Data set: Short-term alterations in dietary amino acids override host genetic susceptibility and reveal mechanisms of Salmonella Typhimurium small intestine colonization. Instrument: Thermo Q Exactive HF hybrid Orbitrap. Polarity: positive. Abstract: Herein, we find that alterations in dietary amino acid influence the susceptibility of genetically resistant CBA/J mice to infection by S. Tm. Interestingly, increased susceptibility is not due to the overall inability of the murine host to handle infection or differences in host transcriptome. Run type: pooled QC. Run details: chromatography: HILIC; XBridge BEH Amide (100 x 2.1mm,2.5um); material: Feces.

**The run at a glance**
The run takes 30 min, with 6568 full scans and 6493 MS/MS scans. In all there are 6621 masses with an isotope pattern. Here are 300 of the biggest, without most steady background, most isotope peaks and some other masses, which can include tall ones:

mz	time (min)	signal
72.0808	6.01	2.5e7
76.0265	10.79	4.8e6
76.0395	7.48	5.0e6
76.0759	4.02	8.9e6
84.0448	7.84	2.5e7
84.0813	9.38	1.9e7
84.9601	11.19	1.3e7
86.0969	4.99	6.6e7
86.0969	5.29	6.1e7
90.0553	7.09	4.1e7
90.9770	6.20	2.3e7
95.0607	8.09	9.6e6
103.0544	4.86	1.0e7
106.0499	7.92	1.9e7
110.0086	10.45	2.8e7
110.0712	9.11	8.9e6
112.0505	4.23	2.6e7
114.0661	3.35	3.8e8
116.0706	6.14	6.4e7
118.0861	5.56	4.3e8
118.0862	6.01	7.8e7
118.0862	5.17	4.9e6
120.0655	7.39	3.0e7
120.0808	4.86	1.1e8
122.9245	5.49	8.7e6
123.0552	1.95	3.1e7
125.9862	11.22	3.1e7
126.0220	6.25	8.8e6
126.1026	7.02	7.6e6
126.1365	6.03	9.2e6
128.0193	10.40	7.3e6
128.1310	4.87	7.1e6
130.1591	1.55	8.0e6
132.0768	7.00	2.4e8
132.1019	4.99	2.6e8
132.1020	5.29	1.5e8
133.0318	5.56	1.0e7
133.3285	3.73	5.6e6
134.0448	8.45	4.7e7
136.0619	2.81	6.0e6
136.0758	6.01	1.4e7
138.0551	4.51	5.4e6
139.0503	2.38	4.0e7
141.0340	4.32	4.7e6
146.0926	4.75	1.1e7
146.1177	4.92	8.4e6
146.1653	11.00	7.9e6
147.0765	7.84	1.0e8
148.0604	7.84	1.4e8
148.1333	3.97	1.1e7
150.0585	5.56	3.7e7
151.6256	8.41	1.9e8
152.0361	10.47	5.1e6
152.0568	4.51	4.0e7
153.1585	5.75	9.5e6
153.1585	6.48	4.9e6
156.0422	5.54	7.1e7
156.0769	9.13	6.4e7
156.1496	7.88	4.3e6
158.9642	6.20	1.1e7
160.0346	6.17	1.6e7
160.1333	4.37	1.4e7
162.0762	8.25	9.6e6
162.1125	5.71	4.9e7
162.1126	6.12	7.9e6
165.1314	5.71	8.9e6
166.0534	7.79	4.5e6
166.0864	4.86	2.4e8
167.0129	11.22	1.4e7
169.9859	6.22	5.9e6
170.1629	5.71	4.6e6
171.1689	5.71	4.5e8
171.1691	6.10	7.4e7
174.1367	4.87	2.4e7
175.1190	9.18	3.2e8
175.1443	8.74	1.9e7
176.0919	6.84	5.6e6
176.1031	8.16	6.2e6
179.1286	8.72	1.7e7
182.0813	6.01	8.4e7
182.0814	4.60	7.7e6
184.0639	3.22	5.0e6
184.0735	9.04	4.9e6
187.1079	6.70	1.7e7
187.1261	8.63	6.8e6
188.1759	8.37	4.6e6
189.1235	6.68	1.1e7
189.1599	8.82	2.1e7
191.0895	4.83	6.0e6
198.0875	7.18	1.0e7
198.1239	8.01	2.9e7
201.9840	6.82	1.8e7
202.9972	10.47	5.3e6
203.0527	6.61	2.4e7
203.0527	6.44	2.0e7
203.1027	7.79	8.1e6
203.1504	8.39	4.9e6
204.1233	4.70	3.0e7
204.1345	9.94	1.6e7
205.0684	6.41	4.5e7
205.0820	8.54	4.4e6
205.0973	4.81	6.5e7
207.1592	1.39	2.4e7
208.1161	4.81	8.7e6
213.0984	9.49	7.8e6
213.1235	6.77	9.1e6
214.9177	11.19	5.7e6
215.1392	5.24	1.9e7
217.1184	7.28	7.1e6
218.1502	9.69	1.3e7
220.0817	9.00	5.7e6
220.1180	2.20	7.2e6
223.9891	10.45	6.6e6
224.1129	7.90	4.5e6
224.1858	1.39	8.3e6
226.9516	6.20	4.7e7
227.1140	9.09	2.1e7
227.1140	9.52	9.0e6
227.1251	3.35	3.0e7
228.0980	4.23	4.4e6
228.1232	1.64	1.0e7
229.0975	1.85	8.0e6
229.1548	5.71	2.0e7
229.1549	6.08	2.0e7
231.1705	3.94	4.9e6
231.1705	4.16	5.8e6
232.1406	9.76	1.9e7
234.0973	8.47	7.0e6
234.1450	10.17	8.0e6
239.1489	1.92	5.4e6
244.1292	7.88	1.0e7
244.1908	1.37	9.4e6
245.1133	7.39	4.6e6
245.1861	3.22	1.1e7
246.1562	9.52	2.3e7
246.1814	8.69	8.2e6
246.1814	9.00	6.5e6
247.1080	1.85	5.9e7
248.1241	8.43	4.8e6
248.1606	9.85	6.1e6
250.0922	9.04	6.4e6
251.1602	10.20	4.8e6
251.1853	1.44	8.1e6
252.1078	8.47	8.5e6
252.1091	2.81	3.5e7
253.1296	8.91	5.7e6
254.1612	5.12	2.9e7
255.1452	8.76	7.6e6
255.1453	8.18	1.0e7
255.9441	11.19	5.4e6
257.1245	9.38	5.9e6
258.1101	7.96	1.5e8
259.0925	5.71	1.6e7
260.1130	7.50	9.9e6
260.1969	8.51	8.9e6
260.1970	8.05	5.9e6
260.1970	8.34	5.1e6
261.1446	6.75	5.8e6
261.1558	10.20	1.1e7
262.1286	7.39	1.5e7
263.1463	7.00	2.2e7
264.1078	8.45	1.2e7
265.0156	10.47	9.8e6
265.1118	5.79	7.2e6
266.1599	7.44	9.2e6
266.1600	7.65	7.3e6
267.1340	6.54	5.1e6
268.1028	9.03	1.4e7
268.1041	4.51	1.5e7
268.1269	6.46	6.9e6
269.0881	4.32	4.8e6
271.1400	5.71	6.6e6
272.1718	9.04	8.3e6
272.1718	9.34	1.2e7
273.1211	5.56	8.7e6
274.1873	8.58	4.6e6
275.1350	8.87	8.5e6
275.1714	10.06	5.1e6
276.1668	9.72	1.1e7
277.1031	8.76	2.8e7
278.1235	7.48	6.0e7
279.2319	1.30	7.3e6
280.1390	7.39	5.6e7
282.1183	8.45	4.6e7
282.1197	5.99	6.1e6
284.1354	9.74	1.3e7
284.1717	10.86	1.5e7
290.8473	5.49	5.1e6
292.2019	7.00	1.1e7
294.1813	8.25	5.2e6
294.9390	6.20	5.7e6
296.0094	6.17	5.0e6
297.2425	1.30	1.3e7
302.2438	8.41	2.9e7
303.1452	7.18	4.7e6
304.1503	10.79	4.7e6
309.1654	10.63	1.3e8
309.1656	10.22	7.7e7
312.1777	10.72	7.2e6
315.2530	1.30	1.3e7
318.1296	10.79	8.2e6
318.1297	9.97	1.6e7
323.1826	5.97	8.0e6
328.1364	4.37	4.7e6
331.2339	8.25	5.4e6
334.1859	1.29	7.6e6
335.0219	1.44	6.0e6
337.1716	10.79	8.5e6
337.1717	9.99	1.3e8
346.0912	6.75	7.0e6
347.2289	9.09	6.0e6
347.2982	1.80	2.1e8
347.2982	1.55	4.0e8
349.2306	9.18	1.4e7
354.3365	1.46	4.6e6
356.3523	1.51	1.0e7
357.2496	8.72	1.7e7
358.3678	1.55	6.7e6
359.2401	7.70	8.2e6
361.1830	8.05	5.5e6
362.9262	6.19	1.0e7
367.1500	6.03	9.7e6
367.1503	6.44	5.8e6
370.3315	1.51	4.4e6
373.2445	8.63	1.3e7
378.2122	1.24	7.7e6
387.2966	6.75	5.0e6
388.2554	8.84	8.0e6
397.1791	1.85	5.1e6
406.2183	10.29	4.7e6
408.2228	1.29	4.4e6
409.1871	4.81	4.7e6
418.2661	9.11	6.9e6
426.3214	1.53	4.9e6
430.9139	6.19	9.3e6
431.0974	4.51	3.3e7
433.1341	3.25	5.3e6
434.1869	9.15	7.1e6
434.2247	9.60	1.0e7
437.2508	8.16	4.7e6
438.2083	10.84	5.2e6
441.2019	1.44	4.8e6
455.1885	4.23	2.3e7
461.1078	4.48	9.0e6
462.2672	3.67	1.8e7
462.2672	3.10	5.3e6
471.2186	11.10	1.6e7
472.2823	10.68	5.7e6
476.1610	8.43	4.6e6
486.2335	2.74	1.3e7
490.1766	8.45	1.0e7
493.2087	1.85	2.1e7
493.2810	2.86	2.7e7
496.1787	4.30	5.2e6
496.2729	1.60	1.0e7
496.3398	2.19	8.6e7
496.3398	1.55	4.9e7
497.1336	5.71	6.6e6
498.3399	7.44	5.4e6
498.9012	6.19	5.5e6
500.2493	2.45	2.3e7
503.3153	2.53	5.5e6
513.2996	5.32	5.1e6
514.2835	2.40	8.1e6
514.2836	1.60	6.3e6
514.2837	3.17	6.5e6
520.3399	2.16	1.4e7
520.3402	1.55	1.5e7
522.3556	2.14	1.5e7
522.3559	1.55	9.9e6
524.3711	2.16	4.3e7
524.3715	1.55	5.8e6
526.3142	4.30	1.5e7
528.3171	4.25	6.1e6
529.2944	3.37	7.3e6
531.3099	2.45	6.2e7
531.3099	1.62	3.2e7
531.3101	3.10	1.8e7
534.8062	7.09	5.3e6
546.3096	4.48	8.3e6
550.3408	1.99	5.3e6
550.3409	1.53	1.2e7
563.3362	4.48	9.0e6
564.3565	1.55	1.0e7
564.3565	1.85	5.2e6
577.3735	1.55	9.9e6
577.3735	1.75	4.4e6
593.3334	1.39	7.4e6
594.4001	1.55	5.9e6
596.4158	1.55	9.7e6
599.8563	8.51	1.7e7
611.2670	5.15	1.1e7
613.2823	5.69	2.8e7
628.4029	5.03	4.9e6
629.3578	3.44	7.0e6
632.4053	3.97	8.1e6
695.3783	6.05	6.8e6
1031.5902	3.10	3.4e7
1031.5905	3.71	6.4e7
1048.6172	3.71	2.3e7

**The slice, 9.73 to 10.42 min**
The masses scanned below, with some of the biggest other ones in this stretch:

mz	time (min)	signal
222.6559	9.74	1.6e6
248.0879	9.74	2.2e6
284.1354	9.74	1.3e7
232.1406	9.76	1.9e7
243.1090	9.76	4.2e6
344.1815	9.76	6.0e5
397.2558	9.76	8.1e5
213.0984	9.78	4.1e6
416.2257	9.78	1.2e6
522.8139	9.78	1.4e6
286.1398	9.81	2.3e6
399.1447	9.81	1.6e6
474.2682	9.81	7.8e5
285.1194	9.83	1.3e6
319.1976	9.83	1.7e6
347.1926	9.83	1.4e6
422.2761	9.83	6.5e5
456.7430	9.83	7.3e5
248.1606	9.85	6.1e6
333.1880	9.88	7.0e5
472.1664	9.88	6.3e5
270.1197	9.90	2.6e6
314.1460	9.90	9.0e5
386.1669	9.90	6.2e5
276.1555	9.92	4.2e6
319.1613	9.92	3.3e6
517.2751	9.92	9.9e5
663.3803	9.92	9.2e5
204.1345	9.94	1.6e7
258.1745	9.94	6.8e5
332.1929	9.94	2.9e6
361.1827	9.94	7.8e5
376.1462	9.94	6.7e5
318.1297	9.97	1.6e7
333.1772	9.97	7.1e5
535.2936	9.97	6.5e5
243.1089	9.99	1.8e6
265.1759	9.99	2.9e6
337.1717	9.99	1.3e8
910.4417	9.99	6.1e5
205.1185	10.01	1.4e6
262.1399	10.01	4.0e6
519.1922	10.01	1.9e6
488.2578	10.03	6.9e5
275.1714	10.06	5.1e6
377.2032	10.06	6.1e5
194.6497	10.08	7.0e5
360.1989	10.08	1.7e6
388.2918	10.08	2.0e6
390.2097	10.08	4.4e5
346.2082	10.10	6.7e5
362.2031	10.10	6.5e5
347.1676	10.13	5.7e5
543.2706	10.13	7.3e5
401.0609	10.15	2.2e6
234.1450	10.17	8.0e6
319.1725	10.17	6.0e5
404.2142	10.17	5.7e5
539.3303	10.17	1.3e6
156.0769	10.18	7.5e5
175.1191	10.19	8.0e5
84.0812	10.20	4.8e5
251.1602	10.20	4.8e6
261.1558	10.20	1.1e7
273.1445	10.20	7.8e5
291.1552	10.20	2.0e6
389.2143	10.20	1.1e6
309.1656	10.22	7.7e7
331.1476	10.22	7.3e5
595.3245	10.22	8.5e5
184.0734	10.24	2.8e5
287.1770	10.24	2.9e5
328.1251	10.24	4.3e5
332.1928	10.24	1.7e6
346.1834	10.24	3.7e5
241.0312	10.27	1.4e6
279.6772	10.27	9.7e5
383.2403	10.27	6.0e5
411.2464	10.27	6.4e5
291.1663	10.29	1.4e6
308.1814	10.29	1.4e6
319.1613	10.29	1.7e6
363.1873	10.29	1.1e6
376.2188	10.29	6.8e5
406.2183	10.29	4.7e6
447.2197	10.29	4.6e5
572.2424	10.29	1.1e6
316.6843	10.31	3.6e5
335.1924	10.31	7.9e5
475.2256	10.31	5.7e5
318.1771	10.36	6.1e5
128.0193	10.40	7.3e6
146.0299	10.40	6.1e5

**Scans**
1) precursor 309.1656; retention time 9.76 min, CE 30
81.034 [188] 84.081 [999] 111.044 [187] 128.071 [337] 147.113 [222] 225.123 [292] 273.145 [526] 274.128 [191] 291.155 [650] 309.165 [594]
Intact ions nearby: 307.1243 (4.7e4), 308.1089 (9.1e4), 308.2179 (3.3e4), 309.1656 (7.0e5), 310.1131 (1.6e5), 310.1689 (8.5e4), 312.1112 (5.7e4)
C12H24N2O7, [M+H]+: fructosyl-lysine or an isomer (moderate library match). NC(CCCCNCC(=O)C(O)C(O)C(O)CO)C(=O)O.
Peak formulas, by exact mass:
- 81.034: C5H5O+
- 84.081: C5H10N+
- 111.044: C6H7O2+
- 128.071: C6H10NO2+
- 147.113: C6H15N2O2+
- 225.123: C11H17N2O3+
- 273.145: C12H21N2O5+
- 291.155: C12H23N2O6+
- 309.165: C12H25N2O7+ (precursor)

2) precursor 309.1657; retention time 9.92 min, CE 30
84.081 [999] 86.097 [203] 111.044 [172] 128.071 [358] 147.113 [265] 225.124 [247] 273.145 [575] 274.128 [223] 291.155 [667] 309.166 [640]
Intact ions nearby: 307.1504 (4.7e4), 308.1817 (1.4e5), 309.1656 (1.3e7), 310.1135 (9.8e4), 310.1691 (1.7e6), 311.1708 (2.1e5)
Level 3: C12H24N2O7 | [M+H]+ | fructosyl-lysine or isomer | NC(CCCCNCC(=O)C(O)C(O)C(O)CO)C(=O)O.
Peak formulas, by exact mass:
- 84.081: C5H10N+
- 86.097: C5H12N+
- 111.044: C6H7O2+
- 128.071: C6H10NO2+
- 147.113: C6H15N2O2+
- 225.124: C11H17N2O3+
- 273.145: C12H21N2O5+
- 291.155: C12H23N2O6+
- 309.166: C12H25N2O7+ (precursor)

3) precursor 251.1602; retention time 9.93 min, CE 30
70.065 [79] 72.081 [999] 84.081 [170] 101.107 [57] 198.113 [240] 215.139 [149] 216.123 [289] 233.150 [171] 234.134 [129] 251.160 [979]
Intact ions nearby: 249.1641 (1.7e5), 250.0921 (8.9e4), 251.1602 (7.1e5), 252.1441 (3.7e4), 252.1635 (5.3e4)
C10H23N2O5+; most likely C10H22N2O5 as [M+H]+. No structure assigned. Estimated probability 1.00.
Candidates for C10H22N2O5 [M+H]+, with the chance of each:
- 5% NCCCCNCC(=O)C(O)C(O)C(O)CO (in silico)
- 4% NCCCCNC1C(O)OC(CO)C(O)C1O (in silico)
- 4% NCCCCNCC1(O)OC(CO)C(O)C1O (in silico)
- 3% NCCCCNC(C=O)C(O)C(O)C(O)CO (in silico)
- 84% something else
Peak formulas, by exact mass:
- 70.065: C4H8N+
- 72.081: C4H10N+
- 84.081: C5H10N+
- 101.107: C5H13N2+
- 198.113: C10H16NO3+
- 215.139: C10H19N2O3+
- 216.123: C10H18NO4+
- 233.150: C10H21N2O4+
- 234.134: C10H20NO5+
- 251.160: C10H23N2O5+ (precursor)

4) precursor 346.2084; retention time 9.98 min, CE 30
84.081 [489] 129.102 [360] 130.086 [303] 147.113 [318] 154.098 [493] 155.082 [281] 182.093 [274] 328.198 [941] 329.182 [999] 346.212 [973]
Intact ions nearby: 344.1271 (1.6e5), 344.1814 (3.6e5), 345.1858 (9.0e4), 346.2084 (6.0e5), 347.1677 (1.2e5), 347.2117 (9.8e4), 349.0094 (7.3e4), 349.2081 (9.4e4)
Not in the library, but it fragments like glutaminylleucyllysine (CC(C)CC(NC(=O)C(N)CCC(N)=O)C(=O)NC(CCCCN)C(=O)O) offset by -42.0470 = -C3H6. Formula C14H27N5O5, [M+H]+. Treat the relationship as a lead only.
Peak formulas, by exact mass:
- 84.081: C5H10N+
- 129.102: C6H13N2O+
- 130.086: C6H12NO2+
- 147.113: C6H15N2O2+
- 154.098: C7H12N3O+
- 155.082: C7H11N2O2+
- 182.093: C8H12N3O2+
- 328.198: C14H26N5O4+
- 329.182: C14H25N4O5+
- 346.212: C14H28N5O5+ (precursor)

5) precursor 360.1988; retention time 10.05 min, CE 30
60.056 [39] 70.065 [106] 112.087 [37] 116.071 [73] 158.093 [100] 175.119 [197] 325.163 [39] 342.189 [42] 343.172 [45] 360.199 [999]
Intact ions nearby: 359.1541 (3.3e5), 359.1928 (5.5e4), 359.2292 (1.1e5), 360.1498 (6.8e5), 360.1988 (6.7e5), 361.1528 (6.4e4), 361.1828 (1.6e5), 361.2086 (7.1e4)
C13H26N7O5+; most likely C13H25N7O5 as [M+H]+. No structure assigned. Estimated probability 0.93.
Peak formulas, by exact mass:
- 70.065: C4H8N+
- 112.087: C5H10N3+
- 116.071: C5H10NO2+
- 158.093: C6H12N3O2+
- 175.119: C6H15N4O2+
- 325.163: C13H21N6O4+
- 342.189: C13H24N7O4+
- 343.172: C13H23N6O5+
- 360.199: C13H26N7O5+ (precursor)

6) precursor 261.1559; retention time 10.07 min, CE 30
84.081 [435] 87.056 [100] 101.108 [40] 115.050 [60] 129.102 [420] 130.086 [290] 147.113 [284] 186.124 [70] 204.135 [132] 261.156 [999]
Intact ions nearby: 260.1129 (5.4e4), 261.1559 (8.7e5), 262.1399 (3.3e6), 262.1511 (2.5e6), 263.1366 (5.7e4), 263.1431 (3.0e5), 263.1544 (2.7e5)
[M+H]+ of C10H20N4O4; a weak lead is glycylglycyllysine, NCCCCC(NC(=O)CNC(=O)CN)C(=O)O or something close to it. Estimated probability 0.55.
Peak formulas, by exact mass:
- 84.081: C5H10N+
- 87.056: C3H7N2O+
- 101.108: C5H13N2+
- 115.050: C4H7N2O2+
- 129.102: C6H13N2O+
- 130.086: C6H12NO2+
- 147.113: C6H15N2O2+
- 186.124: C8H16N3O2+
- 204.135: C8H18N3O3+
- 261.156: C10H21N4O4+ (precursor)

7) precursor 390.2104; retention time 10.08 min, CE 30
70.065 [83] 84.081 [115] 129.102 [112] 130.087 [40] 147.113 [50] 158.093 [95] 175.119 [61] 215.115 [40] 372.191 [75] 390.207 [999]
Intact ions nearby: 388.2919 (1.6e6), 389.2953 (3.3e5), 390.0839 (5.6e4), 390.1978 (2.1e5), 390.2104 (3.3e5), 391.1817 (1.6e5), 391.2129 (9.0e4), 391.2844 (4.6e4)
Low-mass fragments fit 158.093 C6H12N3O2+, 147.113 C6H15N2O2+, 130.087 C6H12NO2+, 129.102 C6H13N2O+, 84.081 C5H10N+, 70.065 C4H8N+. Tentative formulas, best first: C14H28N7O6+, score 0.20. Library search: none.

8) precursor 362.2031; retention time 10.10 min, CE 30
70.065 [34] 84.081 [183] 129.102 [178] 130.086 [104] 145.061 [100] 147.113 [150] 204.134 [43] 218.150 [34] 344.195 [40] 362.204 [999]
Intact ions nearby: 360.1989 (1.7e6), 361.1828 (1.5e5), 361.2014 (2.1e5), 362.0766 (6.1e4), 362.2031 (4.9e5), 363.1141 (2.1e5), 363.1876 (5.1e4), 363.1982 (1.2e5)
C14H28N5O6+; most likely C14H27N5O6 as [M+H]+. No structure assigned. Estimated probability 0.92.
Peak formulas, by exact mass:
- 70.065: C4H8N+
- 84.081: C5H10N+
- 129.102: C6H13N2O+
- 130.086: C6H12NO2+
- 145.061: C5H9N2O3+
- 147.113: C6H15N2O2+
- 204.134: C8H18N3O3+
- 218.150: C9H20N3O3+
- 362.204: C14H28N5O6+ (precursor)

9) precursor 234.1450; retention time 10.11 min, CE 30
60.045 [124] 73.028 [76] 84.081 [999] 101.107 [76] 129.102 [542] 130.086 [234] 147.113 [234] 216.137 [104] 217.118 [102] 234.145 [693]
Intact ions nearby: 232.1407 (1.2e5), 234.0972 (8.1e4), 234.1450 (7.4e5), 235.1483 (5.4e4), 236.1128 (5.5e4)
Likely Seryl-lysine, NCCCCC(NC(=O)C(N)CO)C(=O)O or a close isomer (C9H19N3O4, [M+H]+). Estimated probability 0.78.
Peak formulas, by exact mass:
- 60.045: C2H6NO+
- 73.028: C3H5O2+
- 84.081: C5H10N+
- 101.107: C5H13N2+
- 129.102: C6H13N2O+
- 130.086: C6H12NO2+
- 147.113: C6H15N2O2+
- 217.118: C9H17N2O4+
- 234.145: C9H20N3O4+ (precursor)

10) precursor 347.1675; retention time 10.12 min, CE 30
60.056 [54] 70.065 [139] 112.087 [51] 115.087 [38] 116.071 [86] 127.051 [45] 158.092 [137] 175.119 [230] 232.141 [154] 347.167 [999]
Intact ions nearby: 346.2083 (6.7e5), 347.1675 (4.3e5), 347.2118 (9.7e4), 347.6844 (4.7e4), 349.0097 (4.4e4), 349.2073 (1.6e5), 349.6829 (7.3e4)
C12H23N6O6+; most likely C12H22N6O6 as [M+H]+. No structure assigned. Estimated probability 1.00.
Candidates for C12H22N6O6 [M+H]+, with the chance of each:
- 17% Asp-Gly-Arg, NC(N)=NCCCC(NC(=O)CNC(=O)C(N)CC(=O)O)C(=O)O
- 83% something else
Peak formulas, by exact mass:
- 70.065: C4H8N+
- 112.087: C5H10N3+
- 115.087: C5H11N2O+
- 116.071: C5H10NO2+
- 127.051: C5H7N2O2+
- 158.092: C6H12N3O2+
- 175.119: C6H15N4O2+
- 232.141: C8H18N5O3+
- 347.167: C12H23N6O6+ (precursor)

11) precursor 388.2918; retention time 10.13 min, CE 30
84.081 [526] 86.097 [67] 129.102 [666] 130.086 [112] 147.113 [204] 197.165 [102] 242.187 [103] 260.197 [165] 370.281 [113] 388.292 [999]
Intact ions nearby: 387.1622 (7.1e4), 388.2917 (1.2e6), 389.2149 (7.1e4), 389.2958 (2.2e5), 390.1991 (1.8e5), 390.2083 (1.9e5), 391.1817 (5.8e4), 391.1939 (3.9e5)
C18H38N5O4+; most likely C18H37N5O4 as [M+H]+. No structure assigned. Estimated probability 0.96.
Candidates for C18H37N5O4 [M+H]+, with the chance of each:
- 13% lysylleucyllysine, CC(C)CC(NC(=O)C(N)CCCCN)C(=O)NC(CCCCN)C(=O)O
- 4% leucyllysyllysine, CC(C)CC(N)C(=O)NC(CCCCN)C(=O)NC(CCCCN)C(=O)O
- 4% lysylisoleucyllysine, CCC(C)C(NC(=O)C(N)CCCCN)C(=O)NC(CCCCN)C(=O)O
- 79% something else
Peak formulas, by exact mass:
- 84.081: C5H10N+
- 86.097: C5H12N+
- 129.102: C6H13N2O+
- 130.086: C6H12NO2+
- 147.113: C6H15N2O2+
- 197.165: C11H21N2O+
- 242.187: C12H24N3O2+
- 260.197: C12H26N3O3+
- 370.281: C18H36N5O3+
- 388.292: C18H38N5O4+ (precursor)

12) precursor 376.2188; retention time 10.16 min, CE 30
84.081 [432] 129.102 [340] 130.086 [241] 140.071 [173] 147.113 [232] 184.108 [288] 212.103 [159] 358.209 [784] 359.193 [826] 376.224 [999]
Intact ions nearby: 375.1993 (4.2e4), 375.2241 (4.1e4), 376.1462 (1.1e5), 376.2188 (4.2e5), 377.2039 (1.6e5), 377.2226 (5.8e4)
Neutral losses: NH3 to 359.193, H2O to 358.209. Tentative formulas, best first: C15H30N5O6+, score 0.89. Top candidate: [M+H]+ of C15H29N5O6. Under C15H30N5O6+: assigned product ions: 359.193 C15H27N4O6+, 358.209 C15H28N5O5+, 212.103 C9H14N3O3+, 184.108 C8H14N3O2+, 147.113 C6H15N2O2+, 140.071 C7H10NO2+, 130.086 C6H12NO2+, 129.102 C6H13N2O+, 84.081 C5H10N+. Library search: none.

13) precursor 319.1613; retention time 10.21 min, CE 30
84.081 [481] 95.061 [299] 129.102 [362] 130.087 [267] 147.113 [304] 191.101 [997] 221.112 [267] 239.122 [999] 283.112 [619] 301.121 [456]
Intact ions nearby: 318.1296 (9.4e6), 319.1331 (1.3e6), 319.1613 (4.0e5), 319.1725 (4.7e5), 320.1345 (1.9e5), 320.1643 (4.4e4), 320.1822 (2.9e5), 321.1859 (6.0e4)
Low-mass fragments fit 147.113 C6H15N2O2+, 130.087 C6H12NO2+, 129.102 C6H13N2O+, 95.061 C5H7N2+, 84.081 C5H10N+. No formula scored well. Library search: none. The spectrum may be mixed.

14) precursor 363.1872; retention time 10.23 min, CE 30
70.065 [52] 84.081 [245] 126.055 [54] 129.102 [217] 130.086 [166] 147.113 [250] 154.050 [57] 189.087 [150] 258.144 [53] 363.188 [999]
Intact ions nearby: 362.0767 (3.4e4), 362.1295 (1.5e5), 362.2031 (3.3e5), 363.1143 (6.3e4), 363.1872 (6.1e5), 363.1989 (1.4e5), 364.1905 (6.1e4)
[M+H]+ of C14H26N4O7; a weak lead is Ser-Glu-Lys, NCCCCC(NC(=O)C(CCC(=O)O)NC(=O)C(N)CO)C(=O)O or something close to it. Estimated probability 0.50.
Candidates for C14H26N4O7 [M+H]+, with the chance of each:
- 28% Ser-Glu-Lys, NCCCCC(NC(=O)C(CCC(=O)O)NC(=O)C(N)CO)C(=O)O
- 72% something else
Peak formulas, by exact mass:
- 70.065: C4H8N+
- 84.081: C5H10N+
- 126.055: C6H8NO2+
- 129.102: C6H13N2O+
- 130.086: C6H12NO2+
- 147.113: C6H15N2O2+
- 154.050: C7H8NO3+
- 189.087: C7H13N2O4+
- 363.188: C14H27N4O7+ (precursor)

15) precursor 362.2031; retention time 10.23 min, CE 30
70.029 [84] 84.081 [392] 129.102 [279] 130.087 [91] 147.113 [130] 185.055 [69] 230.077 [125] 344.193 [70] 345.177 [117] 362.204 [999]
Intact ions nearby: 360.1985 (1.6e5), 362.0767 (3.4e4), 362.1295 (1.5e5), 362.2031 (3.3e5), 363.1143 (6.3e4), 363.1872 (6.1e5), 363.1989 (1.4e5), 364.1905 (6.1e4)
[M+H]+ of C14H27N5O6; a weak lead is Lys-Thr-Asn, CC(O)C(NC(=O)C(N)CCCCN)C(=O)NC(CC(N)=O)C(=O)O or something close to it. Estimated probability 0.51.
Peak formulas, by exact mass:
- 70.029: C3H4NO+
- 84.081: C5H10N+
- 129.102: C6H13N2O+
- 130.087: C6H12NO2+
- 147.113: C6H15N2O2+
- 185.055: C7H9N2O4+
- 230.077: C8H12N3O5+
- 344.193: C14H26N5O5+
- 345.177: C14H25N4O6+
- 362.204: C14H28N5O6+ (precursor)

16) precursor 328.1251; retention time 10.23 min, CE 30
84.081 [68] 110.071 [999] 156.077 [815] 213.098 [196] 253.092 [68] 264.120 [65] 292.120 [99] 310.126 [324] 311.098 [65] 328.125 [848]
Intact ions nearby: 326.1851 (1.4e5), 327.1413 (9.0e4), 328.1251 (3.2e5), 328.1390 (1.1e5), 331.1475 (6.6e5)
[M+H]+ of C12H17N5O6; a weak lead is NC(CC(=O)O)C(=O)NCC(=O)NC(Cc1cnc[nH]1)C(=O)O or something close to it. Estimated probability 0.69. Likely class: Polypeptides.
Peak formulas, by exact mass:
- 84.081: C5H10N+
- 110.071: C5H8N3+
- 156.077: C6H10N3O2+
- 213.098: C8H13N4O3+
- 253.092: C10H13N4O4+
- 328.125: C12H18N5O6+ (precursor)

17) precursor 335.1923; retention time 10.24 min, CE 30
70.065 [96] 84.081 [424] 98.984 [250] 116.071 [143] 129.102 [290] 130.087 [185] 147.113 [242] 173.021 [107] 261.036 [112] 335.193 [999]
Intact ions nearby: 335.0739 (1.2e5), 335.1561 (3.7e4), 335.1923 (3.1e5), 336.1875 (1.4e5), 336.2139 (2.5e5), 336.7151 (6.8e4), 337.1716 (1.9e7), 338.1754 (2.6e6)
[M+H]+ of C13H26N4O6; a weak lead is Thr-Ser-Lys, CC(O)C(N)C(=O)NC(CO)C(=O)NC(CCCCN)C(=O)O or something close to it. Estimated probability 0.51.
Candidates for C13H26N4O6 [M+H]+, with the chance of each:
- 40% Thr-Ser-Lys, CC(O)C(N)C(=O)NC(CO)C(=O)NC(CCCCN)C(=O)O
- 60% something else
Peak formulas, by exact mass:
- 70.065: C4H8N+
- 84.081: C5H10N+
- 116.071: C5H10NO2+
- 129.102: C6H13N2O+
- 130.087: C6H12NO2+
- 147.113: C6H15N2O2+
- 335.193: C13H27N4O6+ (precursor)

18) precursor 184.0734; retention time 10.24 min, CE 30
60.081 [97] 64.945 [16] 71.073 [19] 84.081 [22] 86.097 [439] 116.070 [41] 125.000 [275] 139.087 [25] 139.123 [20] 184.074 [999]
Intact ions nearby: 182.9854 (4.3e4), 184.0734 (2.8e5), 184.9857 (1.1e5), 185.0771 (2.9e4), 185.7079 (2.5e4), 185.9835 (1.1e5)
Composition C5H15NO4P+; not identified further. Estimated probability 1.00.
Peak formulas, by exact mass:
- 60.081: C3H10N+
- 84.081: C5H10N+
- 86.097: C5H12N+
- 125.000: C2H6O4P+
- 184.074: C5H15NO4P+ (precursor)

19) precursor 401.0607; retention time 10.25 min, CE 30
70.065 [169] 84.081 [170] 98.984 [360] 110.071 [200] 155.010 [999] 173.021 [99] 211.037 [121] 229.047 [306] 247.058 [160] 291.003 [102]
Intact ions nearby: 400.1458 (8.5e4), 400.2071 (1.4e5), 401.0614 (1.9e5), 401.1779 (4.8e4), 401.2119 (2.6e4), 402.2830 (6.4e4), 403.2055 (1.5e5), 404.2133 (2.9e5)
Low-mass fragments fit 110.071 C5H8N3+, 84.081 C5H10N+, 70.065 C4H8N+. Tentative formulas, best first: C12H14N6O8P+, score 0.15. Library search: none.

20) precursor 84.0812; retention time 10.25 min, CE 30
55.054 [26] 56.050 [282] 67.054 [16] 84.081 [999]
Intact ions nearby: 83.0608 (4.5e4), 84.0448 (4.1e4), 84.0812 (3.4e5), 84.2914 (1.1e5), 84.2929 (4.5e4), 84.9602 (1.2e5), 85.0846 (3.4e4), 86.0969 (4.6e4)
Composition C5H10N+; not identified further. Estimated probability 1.00.
Candidates, with the chance of each:
- 14% Prolinol, OCC1CCCN1 as [M+H-H2O]+
- 10% piperidin-3-ol, OC1CCCNC1 as [M+H-H2O]+
- 5% Tetrahydropyridine, C1=CNCCC1 as [M+H]+
- 71% something else
Peak formulas, by exact mass:
- 55.054: C4H7+
- 56.050: C3H6N+
- 67.054: C5H7+
- 84.081: C5H10N+ (precursor)

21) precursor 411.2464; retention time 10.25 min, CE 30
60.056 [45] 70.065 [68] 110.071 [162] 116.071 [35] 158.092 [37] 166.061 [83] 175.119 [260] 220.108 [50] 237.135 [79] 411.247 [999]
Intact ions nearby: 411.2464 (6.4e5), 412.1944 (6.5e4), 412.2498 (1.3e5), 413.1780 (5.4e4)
C17H31N8O4+; most likely C17H30N8O4 as [M+H]+. No structure assigned. Estimated probability 1.00. Likely class: Polypeptides.
Candidates for C17H30N8O4 [M+H]+, with the chance of each:
- 44% CC(C)C(N)C(=O)NC(Cc1cnc[nH]1)C(=O)NC(CCCN=C(N)N)C(=O)O
- 56% something else
Peak formulas, by exact mass:
- 70.065: C4H8N+
- 110.071: C5H8N3+
- 116.071: C5H10NO2+
- 158.092: C6H12N3O2+
- 166.061: C7H8N3O2+
- 175.119: C6H15N4O2+
- 220.108: C11H14N3O2+
- 237.135: C11H17N4O2+
- 411.247: C17H31N8O4+ (precursor)

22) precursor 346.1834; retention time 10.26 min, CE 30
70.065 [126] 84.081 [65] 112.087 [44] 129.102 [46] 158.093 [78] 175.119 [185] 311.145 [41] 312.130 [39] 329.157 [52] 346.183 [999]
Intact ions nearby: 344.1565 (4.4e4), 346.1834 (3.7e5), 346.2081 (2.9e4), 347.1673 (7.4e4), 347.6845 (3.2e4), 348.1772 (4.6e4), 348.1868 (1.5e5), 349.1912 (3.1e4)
C12H24N7O5+; most likely C12H23N7O5 as [M+H]+. No structure assigned. Estimated probability 0.99. Likely class: Polypeptides.
Candidates for C12H23N7O5 [M+H]+, with the chance of each:
- 47% Gly-Asn-Arg, NCC(=O)NC(CC(N)=O)C(=O)NC(CCCN=C(N)N)C(=O)O
- 53% something else
Peak formulas, by exact mass:
- 70.065: C4H8N+
- 84.081: C5H10N+
- 112.087: C5H10N3+
- 129.102: C6H13N2O+
- 158.093: C6H12N3O2+
- 175.119: C6H15N4O2+
- 329.157: C12H21N6O5+
- 346.183: C12H24N7O5+ (precursor)

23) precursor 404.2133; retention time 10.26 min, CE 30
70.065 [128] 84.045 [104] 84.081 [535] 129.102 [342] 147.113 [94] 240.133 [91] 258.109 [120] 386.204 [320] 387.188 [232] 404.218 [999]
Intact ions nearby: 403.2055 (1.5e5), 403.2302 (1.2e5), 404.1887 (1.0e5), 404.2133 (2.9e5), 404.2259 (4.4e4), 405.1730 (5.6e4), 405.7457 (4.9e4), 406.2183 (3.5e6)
Neutral losses: NH3 to 387.188. Tentative formulas, best first: C16H30N5O7+, score 0.67. Top candidate: [M+H]+ of C16H29N5O7. Under C16H30N5O7+: fragment formulas: 387.188 C16H27N4O7+, 386.204 C16H28N5O6+, 258.109 C10H16N3O5+, 147.113 C6H15N2O2+, 129.102 C6H13N2O+, 84.081 C5H10N+, 84.045 C4H6NO+, 70.065 C4H8N+. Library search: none.

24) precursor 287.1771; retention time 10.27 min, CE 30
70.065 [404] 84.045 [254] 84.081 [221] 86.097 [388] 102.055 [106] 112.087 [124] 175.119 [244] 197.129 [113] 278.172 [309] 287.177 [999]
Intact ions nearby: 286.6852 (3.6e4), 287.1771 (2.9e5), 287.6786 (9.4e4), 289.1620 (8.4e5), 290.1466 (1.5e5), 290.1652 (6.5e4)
Low-mass fragments fit 102.055 C4H8NO2+, 86.097 C5H12N+, 84.045 C4H6NO+, 70.065 C4H8N+. No formula scored well. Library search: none.

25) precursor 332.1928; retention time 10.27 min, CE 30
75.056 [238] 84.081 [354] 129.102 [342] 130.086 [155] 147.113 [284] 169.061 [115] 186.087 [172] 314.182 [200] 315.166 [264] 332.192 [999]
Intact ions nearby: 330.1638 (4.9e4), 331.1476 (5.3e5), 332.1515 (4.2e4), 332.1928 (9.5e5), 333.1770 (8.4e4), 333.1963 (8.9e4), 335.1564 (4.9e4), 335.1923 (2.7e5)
C13H26N5O5+; most likely C13H25N5O5 as [M+H]+. No structure assigned. Estimated probability 1.00.
Candidates for C13H25N5O5 [M+H]+, with the chance of each:
- 49% Gly-Gln-Lys, NCCCCC(NC(=O)C(CCC(N)=O)NC(=O)CN)C(=O)O
- 4% Gln-Gly-Lys, NCCCCC(NC(=O)CNC(=O)C(N)CCC(N)=O)C(=O)O
- 47% something else
Peak formulas, by exact mass:
- 75.056: C2H7N2O+
- 84.081: C5H10N+
- 129.102: C6H13N2O+
- 130.086: C6H12NO2+
- 147.113: C6H15N2O2+
- 169.061: C7H9N2O3+
- 186.087: C7H12N3O3+
- 314.182: C13H24N5O4+
- 315.166: C13H23N4O5+
- 332.192: C13H26N5O5+ (precursor)

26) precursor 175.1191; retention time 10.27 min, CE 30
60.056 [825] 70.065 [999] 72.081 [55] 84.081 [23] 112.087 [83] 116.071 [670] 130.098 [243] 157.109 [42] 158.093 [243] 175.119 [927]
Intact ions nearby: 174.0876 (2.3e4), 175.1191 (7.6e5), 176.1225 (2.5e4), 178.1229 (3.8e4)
[M+H]+ of Arginine (C6H14N4O2); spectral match. N=C(N)NCCCC(N)C(=O)O.
Peak formulas, by exact mass:
- 70.065: C4H8N+
- 72.081: C4H10N+
- 112.087: C5H10N3+
- 116.071: C5H10NO2+
- 130.098: C5H12N3O+
- 157.109: C6H13N4O+
- 158.093: C6H12N3O2+
- 175.119: C6H15N4O2+ (precursor)

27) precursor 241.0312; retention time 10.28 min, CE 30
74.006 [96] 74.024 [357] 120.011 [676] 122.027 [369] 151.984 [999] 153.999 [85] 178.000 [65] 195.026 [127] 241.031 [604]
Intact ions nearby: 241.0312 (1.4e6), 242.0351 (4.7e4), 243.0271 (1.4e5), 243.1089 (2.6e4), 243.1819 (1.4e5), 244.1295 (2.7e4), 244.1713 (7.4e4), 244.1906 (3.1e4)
Cystine, C6H12N2O4S2, [M+H]+, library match (level 2). SMILES NC(CSSCC(N)C(=O)O)C(=O)O.
Peak formulas, by exact mass:
- 74.006: C2H4NS+
- 74.024: C2H4NO2+
- 120.011: C3H6NO2S+
- 122.027: C3H8NO2S+
- 151.984: C3H6NO2S2+
- 153.999: C3H8NO2S2+
- 178.000: C5H8NO2S2+
- 195.026: C5H11N2O2S2+
- 241.031: C6H13N2O4S2+ (precursor)

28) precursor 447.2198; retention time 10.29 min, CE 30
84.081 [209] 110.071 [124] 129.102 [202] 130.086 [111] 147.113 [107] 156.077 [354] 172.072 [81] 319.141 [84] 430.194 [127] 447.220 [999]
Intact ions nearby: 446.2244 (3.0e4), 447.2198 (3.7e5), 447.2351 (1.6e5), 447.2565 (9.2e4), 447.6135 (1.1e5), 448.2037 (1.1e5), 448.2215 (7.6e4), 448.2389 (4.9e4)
Neutral losses: NH3 to 430.194. Tentative formulas, best first: C17H31N6O8+, score 0.72. Top candidate: [M+H]+ of C17H30N6O8. Under C17H31N6O8+: fragment formulas: 430.194 C17H28N5O8+, 319.141 C15H19N4O4+, 172.072 C6H10N3O3+, 156.077 C6H10N3O2+, 147.113 C6H15N2O2+, 130.086 C6H12NO2+, 129.102 C6H13N2O+, 110.071 C5H8N3+, 84.081 C5H10N+. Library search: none.

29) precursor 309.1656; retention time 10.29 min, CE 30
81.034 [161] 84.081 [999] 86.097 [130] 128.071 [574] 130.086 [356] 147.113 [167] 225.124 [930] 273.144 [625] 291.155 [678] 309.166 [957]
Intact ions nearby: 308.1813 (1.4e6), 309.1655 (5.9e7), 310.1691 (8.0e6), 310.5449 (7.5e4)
Tentative: fructosyl-lysine (C12H24N2O7, [M+H]+), NC(CCCCNCC(=O)C(O)C(O)C(O)CO)C(=O)O, or a close isomer.
Peak formulas, by exact mass:
- 81.034: C5H5O+
- 84.081: C5H10N+
- 86.097: C5H12N+
- 128.071: C6H10NO2+
- 130.086: C6H12NO2+
- 147.113: C6H15N2O2+
- 225.124: C11H17N2O3+
- 273.144: C12H21N2O5+
- 291.155: C12H23N2O6+
- 309.166: C12H25N2O7+ (precursor)

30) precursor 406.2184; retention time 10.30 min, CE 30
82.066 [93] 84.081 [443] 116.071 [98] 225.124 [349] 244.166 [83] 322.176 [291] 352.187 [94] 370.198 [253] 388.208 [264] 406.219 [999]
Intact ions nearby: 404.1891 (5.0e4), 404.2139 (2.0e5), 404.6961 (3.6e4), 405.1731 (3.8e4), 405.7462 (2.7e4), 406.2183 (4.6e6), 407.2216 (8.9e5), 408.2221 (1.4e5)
C17H32N3O8+; most likely C17H31N3O8 as [M+H]+. No structure assigned. Estimated probability 0.98.
Candidates for C17H31N3O8 [M+H]+, with the chance of each:
- 8% NC(CCCCNCC(=O)C(O)C(O)C(O)CO)C(=O)N1CCCC1C(=O)O (in silico)
- 4% NCCCCC(NCC(=O)C(O)C(O)C(O)CO)C(=O)N1CCCC1C(=O)O (in silico)
- 3% NC(CCCCNCC1(O)OC(CO)C(O)C1O)C(=O)N1CCCC1C(=O)O (in silico)
- 85% something else
Peak formulas, by exact mass:
- 82.066: C5H8N+
- 84.081: C5H10N+
- 116.071: C5H10NO2+
- 225.124: C11H17N2O3+
- 244.166: C11H22N3O3+
- 322.176: C16H24N3O4+
- 352.187: C17H26N3O5+
- 370.198: C17H28N3O6+
- 388.208: C17H30N3O7+
- 406.219: C17H32N3O8+ (precursor)

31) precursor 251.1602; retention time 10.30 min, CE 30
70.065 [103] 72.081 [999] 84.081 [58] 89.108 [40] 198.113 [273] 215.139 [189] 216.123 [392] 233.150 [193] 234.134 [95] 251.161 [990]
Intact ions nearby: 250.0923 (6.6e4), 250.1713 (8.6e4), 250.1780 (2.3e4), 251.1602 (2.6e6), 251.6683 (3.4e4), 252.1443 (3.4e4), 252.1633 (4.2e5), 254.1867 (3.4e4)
C10H23N2O5+; most likely C10H22N2O5 as [M+H]+. No structure assigned. Estimated probability 1.00.
Candidates for C10H22N2O5 [M+H]+, with the chance of each:
- 5% NCCCCNCC(=O)C(O)C(O)C(O)CO (in silico)
- 4% NCCCCNC1C(O)OC(CO)C(O)C1O (in silico)
- 4% NCCCCNCC1(O)OC(CO)C(O)C1O (in silico)
- 3% NCCCCNC(C=O)C(O)C(O)C(O)CO (in silico)
- 84% something else
Peak formulas, by exact mass:
- 70.065: C4H8N+
- 72.081: C4H10N+
- 84.081: C5H10N+
- 198.113: C10H16NO3+
- 215.139: C10H19N2O3+
- 216.123: C10H18NO4+
- 233.150: C10H21N2O4+
- 234.134: C10H20NO5+
- 251.161: C10H23N2O5+ (precursor)

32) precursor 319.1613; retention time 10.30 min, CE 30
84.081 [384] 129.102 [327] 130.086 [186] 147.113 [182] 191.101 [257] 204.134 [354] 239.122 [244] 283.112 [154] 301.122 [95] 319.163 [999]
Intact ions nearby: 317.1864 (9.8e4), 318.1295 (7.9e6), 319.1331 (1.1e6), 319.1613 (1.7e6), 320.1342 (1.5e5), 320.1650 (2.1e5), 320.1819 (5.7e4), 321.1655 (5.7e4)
Composition C12H23N4O6+; not identified further. This ion alone may not settle the call. Estimated probability 0.95.
Peak formulas, by exact mass:
- 84.081: C5H10N+
- 129.102: C6H13N2O+
- 130.086: C6H12NO2+
- 147.113: C6H15N2O2+
- 204.134: C8H18N3O3+
- 319.163: C12H23N4O6+ (precursor)

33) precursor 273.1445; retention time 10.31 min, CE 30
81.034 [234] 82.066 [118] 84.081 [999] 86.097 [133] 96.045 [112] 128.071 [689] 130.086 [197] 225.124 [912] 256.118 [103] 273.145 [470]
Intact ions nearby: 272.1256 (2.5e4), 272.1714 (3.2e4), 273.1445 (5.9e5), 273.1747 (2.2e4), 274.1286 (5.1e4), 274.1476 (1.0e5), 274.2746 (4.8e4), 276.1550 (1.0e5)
This mass peaks at the same time as that of scan 1, and together they fit one molecule, C12H24N2O7, as [M+H]+ there and [M+H-2H2O]+ here. That would make the ion C12H21N2O5+.
Peak formulas, by exact mass:
- 81.034: C5H5O+
- 82.066: C5H8N+
- 84.081: C5H10N+
- 86.097: C5H12N+
- 96.045: C5H6NO+
- 128.071: C6H10NO2+
- 130.086: C6H12NO2+
- 225.124: C11H17N2O3+
- 256.118: C12H18NO5+
- 273.145: C12H21N2O5+ (precursor)

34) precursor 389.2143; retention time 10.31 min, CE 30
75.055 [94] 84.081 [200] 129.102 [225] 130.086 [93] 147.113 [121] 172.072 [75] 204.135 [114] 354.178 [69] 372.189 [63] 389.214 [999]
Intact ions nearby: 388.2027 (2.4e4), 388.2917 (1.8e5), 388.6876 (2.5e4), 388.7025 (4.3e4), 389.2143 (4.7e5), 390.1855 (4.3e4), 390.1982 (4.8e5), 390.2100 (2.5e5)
C15H29N6O6+; most likely C15H28N6O6 as [M+H]+. No structure assigned. Estimated probability 0.97. Likely class: Polypeptides.
Peak formulas, by exact mass:
- 75.055: C2H7N2O+
- 84.081: C5H10N+
- 129.102: C6H13N2O+
- 130.086: C6H12NO2+
- 147.113: C6H15N2O2+
- 172.072: C6H10N3O3+
- 204.135: C8H18N3O3+
- 354.178: C15H24N5O5+
- 372.189: C15H26N5O6+
- 389.214: C15H29N6O6+ (precursor)

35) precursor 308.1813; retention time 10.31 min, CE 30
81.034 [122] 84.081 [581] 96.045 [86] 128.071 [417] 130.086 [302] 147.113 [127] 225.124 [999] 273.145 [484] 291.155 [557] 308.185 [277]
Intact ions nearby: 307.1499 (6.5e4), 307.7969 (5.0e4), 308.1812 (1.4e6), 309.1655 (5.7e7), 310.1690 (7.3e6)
C12H26N3O6+; most likely C12H25N3O6 as [M+H]+. No structure assigned. Estimated probability 0.95.
Candidates for C12H25N3O6 [M+H]+, with the chance of each:
- 12% NC(CCCCNC1C(N)OC(CO)C(O)C1O)C(=O)O (in silico)
- 4% NC(=O)C(N)CCCCNCC(=O)C(O)C(O)C(O)CO (in silico)
- 84% something else
Peak formulas, by exact mass:
- 81.034: C5H5O+
- 84.081: C5H10N+
- 96.045: C5H6NO+
- 128.071: C6H10NO2+
- 130.086: C6H12NO2+
- 147.113: C6H15N2O2+
- 225.124: C11H17N2O3+
- 273.145: C12H21N2O5+
- 291.155: C12H23N2O6+
- 308.185: C12H26N3O6+ (precursor)

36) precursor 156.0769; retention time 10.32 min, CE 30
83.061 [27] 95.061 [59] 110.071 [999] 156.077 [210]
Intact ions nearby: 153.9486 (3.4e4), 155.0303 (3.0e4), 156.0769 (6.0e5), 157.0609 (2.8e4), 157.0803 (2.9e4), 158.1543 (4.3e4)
Composition C6H10N3O2+; not identified further. Possibly formed in the source. Estimated probability 1.00.
Peak formulas, by exact mass:
- 95.061: C5H7N2+
- 110.071: C5H8N3+
- 156.077: C6H10N3O2+ (precursor)

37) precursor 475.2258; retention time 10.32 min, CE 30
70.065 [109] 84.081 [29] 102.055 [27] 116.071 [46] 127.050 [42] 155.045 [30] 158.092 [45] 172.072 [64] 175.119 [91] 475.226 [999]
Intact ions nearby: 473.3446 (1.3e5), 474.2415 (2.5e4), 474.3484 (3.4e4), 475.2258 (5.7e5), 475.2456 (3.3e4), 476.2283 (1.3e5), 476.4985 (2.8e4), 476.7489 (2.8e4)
C17H31N8O8+; most likely C17H30N8O8 as [M+H]+. No structure assigned. Estimated probability 0.96.
Candidates for C17H30N8O8 [M+H]+, with the chance of each:
- 12% N=C(N)NCCCC(NC(=O)C(CCC(=O)O)NC(=O)C(CC(N)=O)NC(=O)CN)C(=O)O (in silico)
- 4% N=C(N)NCCCC(NC(=O)C(CCC(=O)O)NC(=O)CNC(=O)C(N)CC(N)=O)C(=O)O (in silico)
- 84% something else
Peak formulas, by exact mass:
- 70.065: C4H8N+
- 84.081: C5H10N+
- 102.055: C4H8NO2+
- 116.071: C5H10NO2+
- 127.050: C5H7N2O2+
- 155.045: C6H7N2O3+
- 158.092: C6H12N3O2+
- 172.072: C6H10N3O3+
- 175.119: C6H15N4O2+
- 475.226: C17H31N8O8+ (precursor)

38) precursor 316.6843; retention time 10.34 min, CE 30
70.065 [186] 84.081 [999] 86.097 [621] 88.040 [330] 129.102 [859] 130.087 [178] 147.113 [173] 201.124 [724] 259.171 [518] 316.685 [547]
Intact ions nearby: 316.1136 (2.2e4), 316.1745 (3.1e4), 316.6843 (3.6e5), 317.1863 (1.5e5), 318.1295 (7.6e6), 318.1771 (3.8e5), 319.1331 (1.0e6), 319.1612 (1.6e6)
Low-mass fragments fit 88.040 C3H6NO2+, 86.097 C5H12N+, 84.081 C5H10N+, 70.065 C4H8N+. No formula scored well. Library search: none.

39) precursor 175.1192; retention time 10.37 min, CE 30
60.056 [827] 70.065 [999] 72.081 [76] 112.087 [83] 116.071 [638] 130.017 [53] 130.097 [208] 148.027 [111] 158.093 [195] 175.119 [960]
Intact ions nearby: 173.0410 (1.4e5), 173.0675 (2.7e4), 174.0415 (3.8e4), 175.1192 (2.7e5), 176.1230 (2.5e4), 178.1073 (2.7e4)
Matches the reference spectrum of Arginine. Formula C6H14N4O2, ion [M+H]+, structure N=C(N)NCCCC(N)C(=O)O.
Peak formulas, by exact mass:
- 70.065: C4H8N+
- 72.081: C4H10N+
- 112.087: C5H10N3+
- 116.071: C5H10NO2+
- 130.097: C5H12N3O+
- 158.093: C6H12N3O2+
- 175.119: C6H15N4O2+ (precursor)

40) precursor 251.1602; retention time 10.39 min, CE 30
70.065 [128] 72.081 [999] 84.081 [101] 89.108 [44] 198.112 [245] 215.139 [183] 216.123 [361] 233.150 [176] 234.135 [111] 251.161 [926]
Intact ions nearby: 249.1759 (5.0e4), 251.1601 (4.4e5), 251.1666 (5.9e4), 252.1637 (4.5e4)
C10H23N2O5+; most likely C10H22N2O5 as [M+H]+. No structure assigned. Estimated probability 1.00.
Candidates for C10H22N2O5 [M+H]+, with the chance of each:
- 5% NCCCCNCC(=O)C(O)C(O)C(O)CO (in silico)
- 4% NCCCCNC1C(O)OC(CO)C(O)C1O (in silico)
- 4% NCCCCNCC1(O)OC(CO)C(O)C1O (in silico)
- 3% NCCCCNC(C=O)C(O)C(O)C(O)CO (in silico)
- 84% something else
Peak formulas, by exact mass:
- 70.065: C4H8N+
- 72.081: C4H10N+
- 84.081: C5H10N+
- 89.108: C4H13N2+
- 198.112: C10H16NO3+
- 215.139: C10H19N2O3+
- 216.123: C10H18NO4+
- 233.150: C10H21N2O4+
- 251.161: C10H23N2O5+ (precursor)

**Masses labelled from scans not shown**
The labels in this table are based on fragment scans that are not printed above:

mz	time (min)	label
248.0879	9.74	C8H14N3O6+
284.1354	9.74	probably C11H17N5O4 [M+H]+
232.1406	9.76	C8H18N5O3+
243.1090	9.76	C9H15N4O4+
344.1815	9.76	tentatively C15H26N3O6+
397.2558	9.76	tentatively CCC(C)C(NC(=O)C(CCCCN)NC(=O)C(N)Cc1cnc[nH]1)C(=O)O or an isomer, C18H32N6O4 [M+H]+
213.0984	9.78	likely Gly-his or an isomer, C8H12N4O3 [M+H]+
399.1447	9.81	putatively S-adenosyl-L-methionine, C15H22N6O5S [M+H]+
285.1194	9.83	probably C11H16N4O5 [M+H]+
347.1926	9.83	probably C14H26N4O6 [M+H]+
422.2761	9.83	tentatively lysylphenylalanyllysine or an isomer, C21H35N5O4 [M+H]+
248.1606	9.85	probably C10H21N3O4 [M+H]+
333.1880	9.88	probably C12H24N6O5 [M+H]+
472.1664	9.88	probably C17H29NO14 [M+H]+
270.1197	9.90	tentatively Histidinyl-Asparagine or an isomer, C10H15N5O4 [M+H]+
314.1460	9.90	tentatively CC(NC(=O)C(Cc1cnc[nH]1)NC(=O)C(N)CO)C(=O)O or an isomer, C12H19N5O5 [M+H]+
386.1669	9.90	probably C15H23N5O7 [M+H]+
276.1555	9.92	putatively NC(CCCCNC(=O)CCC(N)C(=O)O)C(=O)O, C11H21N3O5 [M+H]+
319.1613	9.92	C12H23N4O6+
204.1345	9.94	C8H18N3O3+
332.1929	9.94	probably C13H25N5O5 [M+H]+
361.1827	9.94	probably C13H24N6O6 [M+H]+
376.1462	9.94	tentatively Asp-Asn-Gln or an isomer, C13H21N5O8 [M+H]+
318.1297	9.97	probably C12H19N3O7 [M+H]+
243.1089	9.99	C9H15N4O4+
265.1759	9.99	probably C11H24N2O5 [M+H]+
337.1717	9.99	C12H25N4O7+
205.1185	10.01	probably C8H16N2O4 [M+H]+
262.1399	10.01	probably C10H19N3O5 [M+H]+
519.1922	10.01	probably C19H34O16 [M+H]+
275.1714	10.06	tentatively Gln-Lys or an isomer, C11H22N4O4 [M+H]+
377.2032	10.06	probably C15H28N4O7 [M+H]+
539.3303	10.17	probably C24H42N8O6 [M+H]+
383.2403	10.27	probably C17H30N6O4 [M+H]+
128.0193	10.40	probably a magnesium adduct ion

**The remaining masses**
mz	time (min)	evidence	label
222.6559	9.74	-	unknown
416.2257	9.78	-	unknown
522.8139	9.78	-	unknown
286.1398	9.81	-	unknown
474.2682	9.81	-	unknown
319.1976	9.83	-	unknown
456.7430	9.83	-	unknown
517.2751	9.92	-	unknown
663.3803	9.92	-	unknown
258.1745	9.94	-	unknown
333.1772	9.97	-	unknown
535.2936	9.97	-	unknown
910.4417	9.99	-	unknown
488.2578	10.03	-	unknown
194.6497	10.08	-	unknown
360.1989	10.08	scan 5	probably C13H25N7O5 [M+H]+
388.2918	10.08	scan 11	probably C18H37N5O4 [M+H]+
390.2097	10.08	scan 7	unknown
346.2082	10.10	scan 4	probably C14H27N5O5 [M+H]+
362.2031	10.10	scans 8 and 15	tentatively Lys-Thr-Asn or an isomer, C14H27N5O6 [M+H]+
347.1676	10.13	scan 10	probably C12H22N6O6 [M+H]+
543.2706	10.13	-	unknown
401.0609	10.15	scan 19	unknown
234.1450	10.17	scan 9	likely Seryl-lysine or an isomer, C9H19N3O4 [M+H]+
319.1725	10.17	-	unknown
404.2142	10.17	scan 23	unknown
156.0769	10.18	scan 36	C6H10N3O2+
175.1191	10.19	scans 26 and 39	putatively Arginine, C6H14N4O2 [M+H]+
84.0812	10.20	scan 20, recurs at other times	C5H10N+ (perhaps background, or a peak's tail)
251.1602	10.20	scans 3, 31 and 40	probably C10H22N2O5 [M+H]+
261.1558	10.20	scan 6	tentatively glycylglycyllysine or an isomer, C10H20N4O4 [M+H]+
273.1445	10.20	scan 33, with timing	probably [M+H-2H2O]+ of the molecule that gives 309.1656 (tentatively fructosyl-lysine or an isomer)
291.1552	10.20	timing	probably [M+H-H2O]+ of the molecule that gives 309.1656 (tentatively fructosyl-lysine or an isomer)
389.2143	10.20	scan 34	probably C15H28N6O6 [M+H]+
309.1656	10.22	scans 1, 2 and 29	tentatively fructosyl-lysine or an isomer, C12H24N2O7 [M+H]+
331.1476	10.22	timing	probably [M+Na]+ of the molecule that gives 309.1656 (tentatively fructosyl-lysine or an isomer)
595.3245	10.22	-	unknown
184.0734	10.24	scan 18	C5H15NO4P+
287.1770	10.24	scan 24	unknown
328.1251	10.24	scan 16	tentatively NC(CC(=O)O)C(=O)NCC(=O)NC(Cc1cnc[nH]1)C(=O)O or an isomer, C12H17N5O6 [M+H]+
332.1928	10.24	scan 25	probably C13H25N5O5 [M+H]+
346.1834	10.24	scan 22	probably C12H23N7O5 [M+H]+
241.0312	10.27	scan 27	putatively Cystine, C6H12N2O4S2 [M+H]+
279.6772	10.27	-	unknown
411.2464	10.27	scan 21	probably C17H30N8O4 [M+H]+
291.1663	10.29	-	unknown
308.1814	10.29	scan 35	probably C12H25N3O6 [M+H]+
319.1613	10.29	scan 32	probably C12H23N4O6+
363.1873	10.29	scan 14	tentatively Ser-Glu-Lys or an isomer, C14H26N4O7 [M+H]+
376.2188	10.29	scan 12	unknown
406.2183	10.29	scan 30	probably C17H31N3O8 [M+H]+
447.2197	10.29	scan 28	unknown
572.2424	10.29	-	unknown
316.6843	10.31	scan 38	unknown
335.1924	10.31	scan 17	tentatively Thr-Ser-Lys or an isomer, C13H26N4O6 [M+H]+
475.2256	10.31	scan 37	probably C17H30N8O8 [M+H]+
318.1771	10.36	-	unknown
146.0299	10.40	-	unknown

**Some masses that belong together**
- At 10.22 min, 4 masses probably come from one molecule, tentatively fructosyl-lysine or an isomer (C12H24N2O7): 309.1656 [M+H]+, 331.1476 [M+Na]+, 291.1552 [M+H-H2O]+ and 273.1445 [M+H-2H2O]+.